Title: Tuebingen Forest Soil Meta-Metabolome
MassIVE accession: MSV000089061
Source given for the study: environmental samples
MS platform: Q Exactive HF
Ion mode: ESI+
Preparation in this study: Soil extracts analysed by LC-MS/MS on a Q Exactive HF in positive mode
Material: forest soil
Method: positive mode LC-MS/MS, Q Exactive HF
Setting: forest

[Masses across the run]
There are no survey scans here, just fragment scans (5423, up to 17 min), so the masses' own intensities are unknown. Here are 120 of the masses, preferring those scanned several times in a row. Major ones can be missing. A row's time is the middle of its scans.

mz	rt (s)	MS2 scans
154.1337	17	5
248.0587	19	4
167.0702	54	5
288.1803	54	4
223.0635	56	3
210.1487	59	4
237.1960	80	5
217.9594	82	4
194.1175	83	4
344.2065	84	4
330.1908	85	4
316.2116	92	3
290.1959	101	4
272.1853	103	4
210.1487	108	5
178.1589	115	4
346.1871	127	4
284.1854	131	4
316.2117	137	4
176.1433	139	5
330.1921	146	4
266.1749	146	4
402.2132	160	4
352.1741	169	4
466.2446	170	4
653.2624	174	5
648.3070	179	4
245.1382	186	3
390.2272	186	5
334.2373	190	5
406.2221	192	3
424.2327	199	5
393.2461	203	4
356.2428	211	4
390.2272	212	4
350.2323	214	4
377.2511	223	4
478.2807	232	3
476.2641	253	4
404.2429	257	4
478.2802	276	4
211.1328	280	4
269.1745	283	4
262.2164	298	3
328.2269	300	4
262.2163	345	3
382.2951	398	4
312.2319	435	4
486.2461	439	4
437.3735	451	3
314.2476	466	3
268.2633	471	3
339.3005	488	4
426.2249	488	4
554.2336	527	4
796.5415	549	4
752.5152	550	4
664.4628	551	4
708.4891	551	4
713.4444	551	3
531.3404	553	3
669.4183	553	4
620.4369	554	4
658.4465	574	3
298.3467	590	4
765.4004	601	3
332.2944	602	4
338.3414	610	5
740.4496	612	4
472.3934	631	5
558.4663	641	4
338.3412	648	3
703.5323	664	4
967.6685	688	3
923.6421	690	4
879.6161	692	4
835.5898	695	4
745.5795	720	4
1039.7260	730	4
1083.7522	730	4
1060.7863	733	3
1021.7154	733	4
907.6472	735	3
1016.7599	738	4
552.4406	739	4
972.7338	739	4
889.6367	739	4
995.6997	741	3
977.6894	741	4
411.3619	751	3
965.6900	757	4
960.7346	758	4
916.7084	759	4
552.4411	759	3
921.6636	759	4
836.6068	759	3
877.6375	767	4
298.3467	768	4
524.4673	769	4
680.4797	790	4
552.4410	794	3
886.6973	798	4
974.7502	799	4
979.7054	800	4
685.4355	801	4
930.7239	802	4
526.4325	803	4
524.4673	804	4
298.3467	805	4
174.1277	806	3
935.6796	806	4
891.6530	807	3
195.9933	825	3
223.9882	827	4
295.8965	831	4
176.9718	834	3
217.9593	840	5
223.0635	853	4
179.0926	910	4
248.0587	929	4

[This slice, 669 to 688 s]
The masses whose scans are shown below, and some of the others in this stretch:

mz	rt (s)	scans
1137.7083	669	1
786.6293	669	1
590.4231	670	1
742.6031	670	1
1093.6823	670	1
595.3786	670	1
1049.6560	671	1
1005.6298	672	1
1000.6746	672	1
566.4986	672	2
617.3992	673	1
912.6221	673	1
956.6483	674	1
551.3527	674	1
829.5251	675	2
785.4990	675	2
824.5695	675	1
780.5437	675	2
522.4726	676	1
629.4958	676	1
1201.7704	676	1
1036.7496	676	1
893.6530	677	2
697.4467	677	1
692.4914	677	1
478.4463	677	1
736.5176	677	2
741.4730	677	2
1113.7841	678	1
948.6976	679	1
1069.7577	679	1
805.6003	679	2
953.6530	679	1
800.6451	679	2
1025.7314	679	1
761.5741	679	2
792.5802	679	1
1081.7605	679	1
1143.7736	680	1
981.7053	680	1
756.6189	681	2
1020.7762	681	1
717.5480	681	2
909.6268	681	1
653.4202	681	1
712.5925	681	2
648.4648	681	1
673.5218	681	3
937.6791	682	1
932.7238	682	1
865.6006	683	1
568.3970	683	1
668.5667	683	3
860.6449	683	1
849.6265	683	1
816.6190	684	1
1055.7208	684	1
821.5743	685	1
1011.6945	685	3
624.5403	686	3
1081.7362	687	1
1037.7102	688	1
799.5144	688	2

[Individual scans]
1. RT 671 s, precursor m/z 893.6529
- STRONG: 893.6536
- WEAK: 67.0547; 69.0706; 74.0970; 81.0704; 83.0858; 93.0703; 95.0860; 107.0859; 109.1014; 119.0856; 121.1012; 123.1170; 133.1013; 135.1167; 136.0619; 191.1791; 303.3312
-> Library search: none. No confident formula. By mass alone: 119.0856 C9H11+, 109.1014 C8H13+, 107.0859 C8H11+, 95.0860 C7H11+, 93.0703 C7H9+, 83.0858 C6H11+, 81.0704 C6H9+, 67.0547 C5H7+.

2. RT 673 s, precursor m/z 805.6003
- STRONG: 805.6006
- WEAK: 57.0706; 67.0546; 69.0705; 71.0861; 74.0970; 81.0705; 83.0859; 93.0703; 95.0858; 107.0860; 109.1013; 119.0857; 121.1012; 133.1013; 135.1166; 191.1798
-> C42H86NaO12+; most likely C42H86O12 as [M+Na]+. No structure assigned. This ion alone may not settle the call.
Peaks: 57.0706 C4H9+; 67.0546 C5H7+; 69.0705 C5H9+; 71.0861 C5H11+; 81.0705 C6H9+; 83.0859 C6H11+; 93.0703 C7H9+; 95.0858 C7H11+; 107.0860 C8H11+; 109.1013 C8H13+; 119.0857 C9H11+; 191.1798 C14H23+; 805.6006 C42H86NaO12+ precursor

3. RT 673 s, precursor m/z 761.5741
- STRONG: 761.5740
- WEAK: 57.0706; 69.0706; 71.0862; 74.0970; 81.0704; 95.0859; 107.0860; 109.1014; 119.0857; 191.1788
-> C40H82NaO11+; most likely C40H82O11 as [M+Na]+. No structure assigned. This ion alone may not settle the call.
Peaks: 57.0706 C4H9+; 69.0706 C5H9+; 71.0862 C5H11+; 81.0704 C6H9+; 95.0859 C7H11+; 107.0860 C8H11+; 109.1014 C8H13+; 119.0857 C9H11+; 191.1788 C14H23+; 761.5740 C40H82NaO11+ precursor

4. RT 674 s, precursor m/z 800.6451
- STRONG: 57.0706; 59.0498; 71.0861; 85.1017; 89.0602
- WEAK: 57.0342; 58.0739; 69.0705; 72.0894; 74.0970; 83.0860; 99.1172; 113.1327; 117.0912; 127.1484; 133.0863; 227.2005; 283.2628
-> Appears at about the same time as scan 2, and the two masses fit one molecule, C42H86O12, as [M+Na]+ there and [M+NH4]+ here. The ion is then C42H90NO12+.
Peaks: 57.0342 C3H5O+; 57.0706 C4H9+; 59.0498 C3H7O+; 69.0705 C5H9+; 71.0861 C5H11+; 83.0860 C6H11+; 85.1017 C6H13+; 99.1172 C7H15+; 113.1327 C8H17+; 117.0912 C6H13O2+; 127.1484 C9H19+; 227.2005 C14H27O2+; 283.2628 C18H35O2+

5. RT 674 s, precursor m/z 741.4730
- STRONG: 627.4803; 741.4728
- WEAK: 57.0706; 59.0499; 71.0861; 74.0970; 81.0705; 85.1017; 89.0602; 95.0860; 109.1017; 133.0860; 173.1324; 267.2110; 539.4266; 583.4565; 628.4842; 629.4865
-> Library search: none. No confident formula. By mass alone: 109.1017 C8H13+, 95.0860 C7H11+, 89.0602 C4H9O2+, 85.1017 C6H13+.

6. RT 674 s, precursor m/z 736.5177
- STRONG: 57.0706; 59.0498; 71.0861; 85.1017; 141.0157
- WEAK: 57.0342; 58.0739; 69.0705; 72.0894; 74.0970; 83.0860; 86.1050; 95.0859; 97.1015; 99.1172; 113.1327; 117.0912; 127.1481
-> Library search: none. No confident formula. By mass alone: 117.0912 C6H13O2+, 113.1327 C8H17+, 99.1172 C7H15+, 85.1017 C6H13+.

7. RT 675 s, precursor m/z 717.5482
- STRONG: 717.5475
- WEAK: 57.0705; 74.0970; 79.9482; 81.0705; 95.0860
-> C38H78NaO10+; most likely C38H78O10 as [M+Na]+. No structure assigned. This ion alone may not settle the call.
Peaks: 57.0705 C4H9+; 81.0705 C6H9+; 95.0860 C7H11+; 717.5475 C38H78NaO10+ precursor

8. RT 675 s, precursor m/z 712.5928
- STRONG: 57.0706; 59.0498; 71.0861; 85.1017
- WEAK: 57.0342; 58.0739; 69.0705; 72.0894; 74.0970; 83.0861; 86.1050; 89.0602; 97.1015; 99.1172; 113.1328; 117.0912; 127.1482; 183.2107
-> Elutes with scan 7, and together they fit one molecule, C38H78O10, as [M+Na]+ there and [M+NH4]+ here. So this ion is probably C38H82NO10+.
Structure candidates for C38H78O10 [M+NH4]+, most likely first: CCCCCCCCCCCCCCOCC(C)OCC(C)OCC(C)OCC(C)OCC(C)OCC(C)OCCOCCOCCO 15%; other 85%
Peaks: 57.0342 C3H5O+; 57.0706 C4H9+; 59.0498 C3H7O+; 69.0705 C5H9+; 71.0861 C5H11+; 85.1017 C6H13+; 99.1172 C7H15+; 113.1328 C8H17+; 117.0912 C6H13O2+

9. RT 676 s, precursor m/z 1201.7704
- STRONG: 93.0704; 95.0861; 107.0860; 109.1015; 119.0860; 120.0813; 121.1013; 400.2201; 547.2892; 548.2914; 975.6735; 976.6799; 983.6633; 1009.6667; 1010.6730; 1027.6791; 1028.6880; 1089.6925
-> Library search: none. No confident formula. By mass alone: 120.0813 C8H10N+, 119.0860 C9H11+, 109.1015 C8H13+, 107.0860 C8H11+, 95.0861 C7H11+, 93.0704 C7H9+.

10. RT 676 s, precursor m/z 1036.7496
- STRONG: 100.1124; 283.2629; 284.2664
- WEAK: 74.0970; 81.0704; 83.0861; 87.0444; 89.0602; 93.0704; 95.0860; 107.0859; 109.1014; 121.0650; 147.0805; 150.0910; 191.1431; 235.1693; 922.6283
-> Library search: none. No confident formula. By mass alone: 150.0910 C9H12NO+, 121.0650 C8H9O+, 109.1014 C8H13+, 100.1124 C6H14N+, 95.0860 C7H11+, 89.0602 C4H9O2+, 87.0444 C4H7O2+, 81.0704 C6H9+, 74.0970 C4H12N+.

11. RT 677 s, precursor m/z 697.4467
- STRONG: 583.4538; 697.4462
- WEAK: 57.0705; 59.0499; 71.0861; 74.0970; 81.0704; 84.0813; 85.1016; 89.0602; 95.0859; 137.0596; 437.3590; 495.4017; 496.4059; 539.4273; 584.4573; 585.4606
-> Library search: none. No confident formula. By mass alone: 85.1016 C6H13+, 84.0813 C5H10N+, 81.0704 C6H9+, 74.0970 C4H12N+.

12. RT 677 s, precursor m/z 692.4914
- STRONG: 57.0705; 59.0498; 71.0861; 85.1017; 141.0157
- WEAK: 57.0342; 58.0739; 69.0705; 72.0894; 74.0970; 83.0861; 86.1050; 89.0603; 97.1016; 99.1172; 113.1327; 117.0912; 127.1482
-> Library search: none. No confident formula. By mass alone: 117.0912 C6H13O2+, 99.1172 C7H15+, 85.1017 C6H13+, 74.0970 C4H12N+.

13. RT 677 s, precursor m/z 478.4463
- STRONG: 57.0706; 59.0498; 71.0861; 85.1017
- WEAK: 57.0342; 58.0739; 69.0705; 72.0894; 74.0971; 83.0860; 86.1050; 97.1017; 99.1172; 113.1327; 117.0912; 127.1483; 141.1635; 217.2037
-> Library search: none. No confident formula. By mass alone: 117.0912 C6H13O2+, 99.1172 C7H15+, 85.1017 C6H13+.

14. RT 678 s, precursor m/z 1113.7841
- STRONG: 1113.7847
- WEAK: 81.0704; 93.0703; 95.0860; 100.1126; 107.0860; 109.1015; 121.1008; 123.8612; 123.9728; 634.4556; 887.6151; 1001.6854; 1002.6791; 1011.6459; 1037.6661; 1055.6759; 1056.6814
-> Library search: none. No confident formula. By mass alone: 109.1015 C8H13+, 107.0860 C8H11+, 100.1126 C6H14N+, 95.0860 C7H11+, 93.0703 C7H9+, 81.0704 C6H9+.

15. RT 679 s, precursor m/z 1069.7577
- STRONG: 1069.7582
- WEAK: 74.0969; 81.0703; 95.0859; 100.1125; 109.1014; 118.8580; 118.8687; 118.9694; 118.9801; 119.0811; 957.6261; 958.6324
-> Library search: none. No confident formula. By mass alone: 109.1014 C8H13+, 100.1125 C6H14N+, 95.0859 C7H11+, 81.0703 C6H9+, 74.0969 C4H12N+.

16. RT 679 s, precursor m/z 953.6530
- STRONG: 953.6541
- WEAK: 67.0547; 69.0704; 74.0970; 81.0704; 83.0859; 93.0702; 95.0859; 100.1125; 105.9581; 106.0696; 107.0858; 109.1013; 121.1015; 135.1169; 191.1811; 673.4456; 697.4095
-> Best ion formula, uncertain: C48H98KO15+. This ion alone may not settle the call.

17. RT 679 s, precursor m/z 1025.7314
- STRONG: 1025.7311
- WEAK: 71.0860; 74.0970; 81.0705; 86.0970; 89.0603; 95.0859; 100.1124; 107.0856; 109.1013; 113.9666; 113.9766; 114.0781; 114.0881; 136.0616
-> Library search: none. No confident formula. By mass alone: 109.1013 C8H13+, 107.0856 C8H11+, 100.1124 C6H14N+, 95.0859 C7H11+, 86.0970 C5H12N+, 74.0970 C4H12N+, 71.0860 C5H11+.

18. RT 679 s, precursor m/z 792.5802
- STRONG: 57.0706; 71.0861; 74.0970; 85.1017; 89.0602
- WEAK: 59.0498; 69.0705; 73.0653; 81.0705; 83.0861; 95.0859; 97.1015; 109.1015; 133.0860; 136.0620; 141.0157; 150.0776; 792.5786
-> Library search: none. No confident formula. By mass alone: 150.0776 C6H8N5+, 109.1015 C8H13+, 97.1015 C7H13+, 95.0859 C7H11+, 89.0602 C4H9O2+, 85.1017 C6H13+, 83.0861 C6H11+, 81.0705 C6H9+, 73.0653 C4H9O+.

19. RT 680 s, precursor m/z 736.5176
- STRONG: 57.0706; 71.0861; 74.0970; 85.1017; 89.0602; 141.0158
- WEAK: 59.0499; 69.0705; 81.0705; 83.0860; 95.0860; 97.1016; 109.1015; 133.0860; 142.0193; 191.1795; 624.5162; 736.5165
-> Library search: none. No confident formula. By mass alone: 109.1015 C8H13+, 95.0860 C7H11+, 89.0602 C4H9O2+, 85.1017 C6H13+, 83.0860 C6H11+.

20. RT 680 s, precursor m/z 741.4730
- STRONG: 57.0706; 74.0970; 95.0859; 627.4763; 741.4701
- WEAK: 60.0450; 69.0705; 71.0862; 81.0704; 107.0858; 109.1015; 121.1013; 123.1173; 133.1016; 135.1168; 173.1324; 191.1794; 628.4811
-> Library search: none. No confident formula. By mass alone: 109.1015 C8H13+, 107.0858 C8H11+, 95.0859 C7H11+, 81.0704 C6H9+.

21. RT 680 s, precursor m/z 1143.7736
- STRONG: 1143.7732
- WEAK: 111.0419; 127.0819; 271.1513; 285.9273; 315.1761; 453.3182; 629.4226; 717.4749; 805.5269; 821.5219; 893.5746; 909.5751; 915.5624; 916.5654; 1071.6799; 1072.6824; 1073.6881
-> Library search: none. No confident formula.

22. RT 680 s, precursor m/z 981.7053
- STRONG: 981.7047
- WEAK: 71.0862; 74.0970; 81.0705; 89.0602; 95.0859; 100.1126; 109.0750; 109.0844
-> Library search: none. No confident formula. By mass alone: 100.1126 C6H14N+, 95.0859 C7H11+, 89.0602 C4H9O2+.

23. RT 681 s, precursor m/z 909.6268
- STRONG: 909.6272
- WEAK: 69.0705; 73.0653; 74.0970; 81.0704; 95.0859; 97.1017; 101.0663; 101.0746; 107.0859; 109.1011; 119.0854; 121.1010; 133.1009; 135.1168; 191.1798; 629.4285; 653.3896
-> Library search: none. No confident formula. By mass alone: 119.0854 C9H11+, 109.1011 C8H13+, 107.0859 C8H11+, 97.1017 C7H13+, 95.0859 C7H11+, 81.0704 C6H9+, 73.0653 C4H9O+.

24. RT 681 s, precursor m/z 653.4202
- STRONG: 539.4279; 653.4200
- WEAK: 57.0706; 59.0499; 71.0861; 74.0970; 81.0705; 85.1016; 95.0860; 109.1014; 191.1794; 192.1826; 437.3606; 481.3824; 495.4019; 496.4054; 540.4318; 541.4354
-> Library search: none. No confident formula. By mass alone: 85.1016 C6H13+, 74.0970 C4H12N+.

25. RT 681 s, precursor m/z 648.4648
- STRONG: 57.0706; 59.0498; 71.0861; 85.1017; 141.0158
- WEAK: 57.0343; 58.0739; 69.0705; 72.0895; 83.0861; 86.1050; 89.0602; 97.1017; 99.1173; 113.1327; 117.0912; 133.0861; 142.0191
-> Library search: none. No confident formula. By mass alone: 117.0912 C6H13O2+, 99.1173 C7H15+, 97.1017 C7H13+, 89.0602 C4H9O2+, 85.1017 C6H13+.

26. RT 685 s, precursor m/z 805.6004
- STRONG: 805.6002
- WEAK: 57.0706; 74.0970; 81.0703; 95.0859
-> Ion formula C42H86NaO12+; adduct and structure open. This ion alone may not settle the call.

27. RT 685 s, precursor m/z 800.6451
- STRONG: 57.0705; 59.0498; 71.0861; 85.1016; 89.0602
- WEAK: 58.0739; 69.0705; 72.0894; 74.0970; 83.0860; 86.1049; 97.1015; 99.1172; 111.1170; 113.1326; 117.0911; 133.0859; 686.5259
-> Comes out with scan 2, and together they fit one molecule, C42H86O12, as [M+Na]+ there and [M+NH4]+ here. The ion is then C42H90NO12+.
Peaks: 57.0705 C4H9+; 59.0498 C3H7O+; 69.0705 C5H9+; 71.0861 C5H11+; 83.0860 C6H11+; 85.1016 C6H13+; 97.1015 C7H13+; 99.1172 C7H15+; 111.1170 C8H15+; 113.1326 C8H17+; 117.0911 C6H13O2+

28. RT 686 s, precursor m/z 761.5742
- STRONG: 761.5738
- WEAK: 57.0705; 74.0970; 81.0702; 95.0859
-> Ion formula C40H82NaO11+; adduct and structure open. This ion alone may not settle the call.

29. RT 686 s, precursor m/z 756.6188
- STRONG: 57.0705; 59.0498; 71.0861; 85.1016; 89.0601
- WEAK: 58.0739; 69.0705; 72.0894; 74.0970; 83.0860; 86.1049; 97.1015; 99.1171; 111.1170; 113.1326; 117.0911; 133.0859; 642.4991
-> This mass peaks at the same time as that of scan 3, and the two masses fit one molecule, C40H82O11, as [M+Na]+ there and [M+NH4]+ here. That would make the ion C40H86NO11+.
Structure candidates for C40H82O11 [M+NH4]+, most likely first: CCCCCCCCCCOCC(C)OCC(C)OCC(C)OCC(C)OCC(C)OCC(C)OCC(C)OCC(C)OCC(C)OCC(C)O (in silico) 15%; CCCCCCCCCCOC(C)COC(C)COC(C)COC(C)COC(C)COC(C)COC(C)COC(C)COC(C)COC(C)CO 11%; CCCCCCCCCCCCCCOCC(C)OCC(C)OCC(C)OCC(C)OCC(C)OCC(C)OCCOCCOCCOCCO 4%; other 70%
Peaks: 57.0705 C4H9+; 59.0498 C3H7O+; 69.0705 C5H9+; 71.0861 C5H11+; 83.0860 C6H11+; 85.1016 C6H13+; 97.1015 C7H13+; 99.1171 C7H15+; 113.1326 C8H17+; 117.0911 C6H13O2+

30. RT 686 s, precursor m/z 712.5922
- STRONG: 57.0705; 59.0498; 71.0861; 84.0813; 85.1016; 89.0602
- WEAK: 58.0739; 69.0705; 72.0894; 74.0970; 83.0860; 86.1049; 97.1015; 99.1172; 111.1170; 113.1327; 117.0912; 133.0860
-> Elutes with scan 7, and together they fit one molecule, C38H78O10, as [M+Na]+ there and [M+NH4]+ here. So this ion is probably C38H82NO10+.
Structure candidates for C38H78O10 [M+NH4]+, most likely first: CCCCCCCCCCCCCCOCC(C)OCC(C)OCC(C)OCC(C)OCC(C)OCC(C)OCCOCCOCCO 15%; other 85%
Peaks: 57.0705 C4H9+; 59.0498 C3H7O+; 69.0705 C5H9+; 71.0861 C5H11+; 83.0860 C6H11+; 85.1016 C6H13+; 97.1015 C7H13+; 99.1172 C7H15+; 111.1170 C8H15+; 113.1327 C8H17+; 117.0912 C6H13O2+

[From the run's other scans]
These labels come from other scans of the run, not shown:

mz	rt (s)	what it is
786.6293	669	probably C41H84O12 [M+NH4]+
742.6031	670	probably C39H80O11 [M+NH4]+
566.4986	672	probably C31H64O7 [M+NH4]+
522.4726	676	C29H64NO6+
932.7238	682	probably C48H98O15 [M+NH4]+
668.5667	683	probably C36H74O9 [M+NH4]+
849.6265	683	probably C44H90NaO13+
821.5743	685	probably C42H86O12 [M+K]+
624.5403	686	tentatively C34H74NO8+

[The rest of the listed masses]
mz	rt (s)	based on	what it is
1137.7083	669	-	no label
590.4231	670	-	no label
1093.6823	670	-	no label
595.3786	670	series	probably an ethoxylated polymer, in a series 44.026 Da apart in neutral mass
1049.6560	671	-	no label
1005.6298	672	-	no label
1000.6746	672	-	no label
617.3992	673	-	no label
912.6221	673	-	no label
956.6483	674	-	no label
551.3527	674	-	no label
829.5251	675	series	probably an ethoxylated polymer, in a series 44.026 Da apart in neutral mass
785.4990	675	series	probably an ethoxylated polymer, in a series 44.026 Da apart in neutral mass
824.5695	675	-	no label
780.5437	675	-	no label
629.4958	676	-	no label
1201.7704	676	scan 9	no label
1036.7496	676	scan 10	no label
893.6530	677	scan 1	no label
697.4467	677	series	probably an ethoxylated polymer, in a series 44.026 Da apart in neutral mass
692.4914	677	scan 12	no label
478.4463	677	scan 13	no label
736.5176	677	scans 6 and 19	no label
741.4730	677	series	probably an ethoxylated polymer, in a series 44.026 Da apart in neutral mass
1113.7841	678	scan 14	no label
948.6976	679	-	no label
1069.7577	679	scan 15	no label
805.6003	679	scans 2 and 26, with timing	probably [M+Na]+ of the molecule that gives 800.6451 (C42H86O12)
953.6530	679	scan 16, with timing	probably [M+K]+ of the molecule that gives 932.7238 (C48H98O15)
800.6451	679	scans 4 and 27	probably C42H86O12 [M+NH4]+
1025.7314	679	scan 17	no label
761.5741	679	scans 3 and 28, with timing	probably [M+Na]+ of the molecule that gives 756.6189 (C40H82O11)
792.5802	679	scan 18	no label
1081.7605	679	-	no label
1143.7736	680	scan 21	no label
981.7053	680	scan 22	no label
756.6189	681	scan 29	probably C40H82O11 [M+NH4]+
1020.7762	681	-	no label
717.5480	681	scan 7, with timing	probably [M+Na]+ of the molecule that gives 712.5925 (C38H78O10)
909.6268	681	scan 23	no label
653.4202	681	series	probably an ethoxylated polymer, in a series 44.026 Da apart in neutral mass
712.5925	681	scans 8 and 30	probably C38H78O10 [M+NH4]+
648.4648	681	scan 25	no label
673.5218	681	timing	probably [M+Na]+ of the molecule that gives 668.5667 (C36H74O9)
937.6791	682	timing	probably [M+Na]+ of the molecule that gives 932.7238 (C48H98O15)
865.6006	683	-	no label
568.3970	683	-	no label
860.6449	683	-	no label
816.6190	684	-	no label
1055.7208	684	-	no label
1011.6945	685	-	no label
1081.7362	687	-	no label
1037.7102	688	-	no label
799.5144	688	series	probably an ethoxylated polymer, in a series 44.026 Da apart in neutral mass

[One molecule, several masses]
- At 679 s, 2 masses probably come from one molecule, C42H86O12: 800.6451 [M+NH4]+ and 805.6003 [M+Na]+.
- At 681 s, 2 masses probably come from one molecule, C40H82O11: 756.6189 [M+NH4]+ and 761.5741 [M+Na]+.
- At 681 s, 2 masses probably come from one molecule, C38H78O10: 712.5925 [M+NH4]+ and 717.5480 [M+Na]+.
- At 682 s, 3 masses probably come from one molecule, C48H98O15: 932.7238 [M+NH4]+, 937.6791 [M+Na]+ and 953.6530 [M+K]+.
- At 683 s, 2 masses probably come from one molecule, C36H74O9: 668.5667 [M+NH4]+ and 673.5218 [M+Na]+.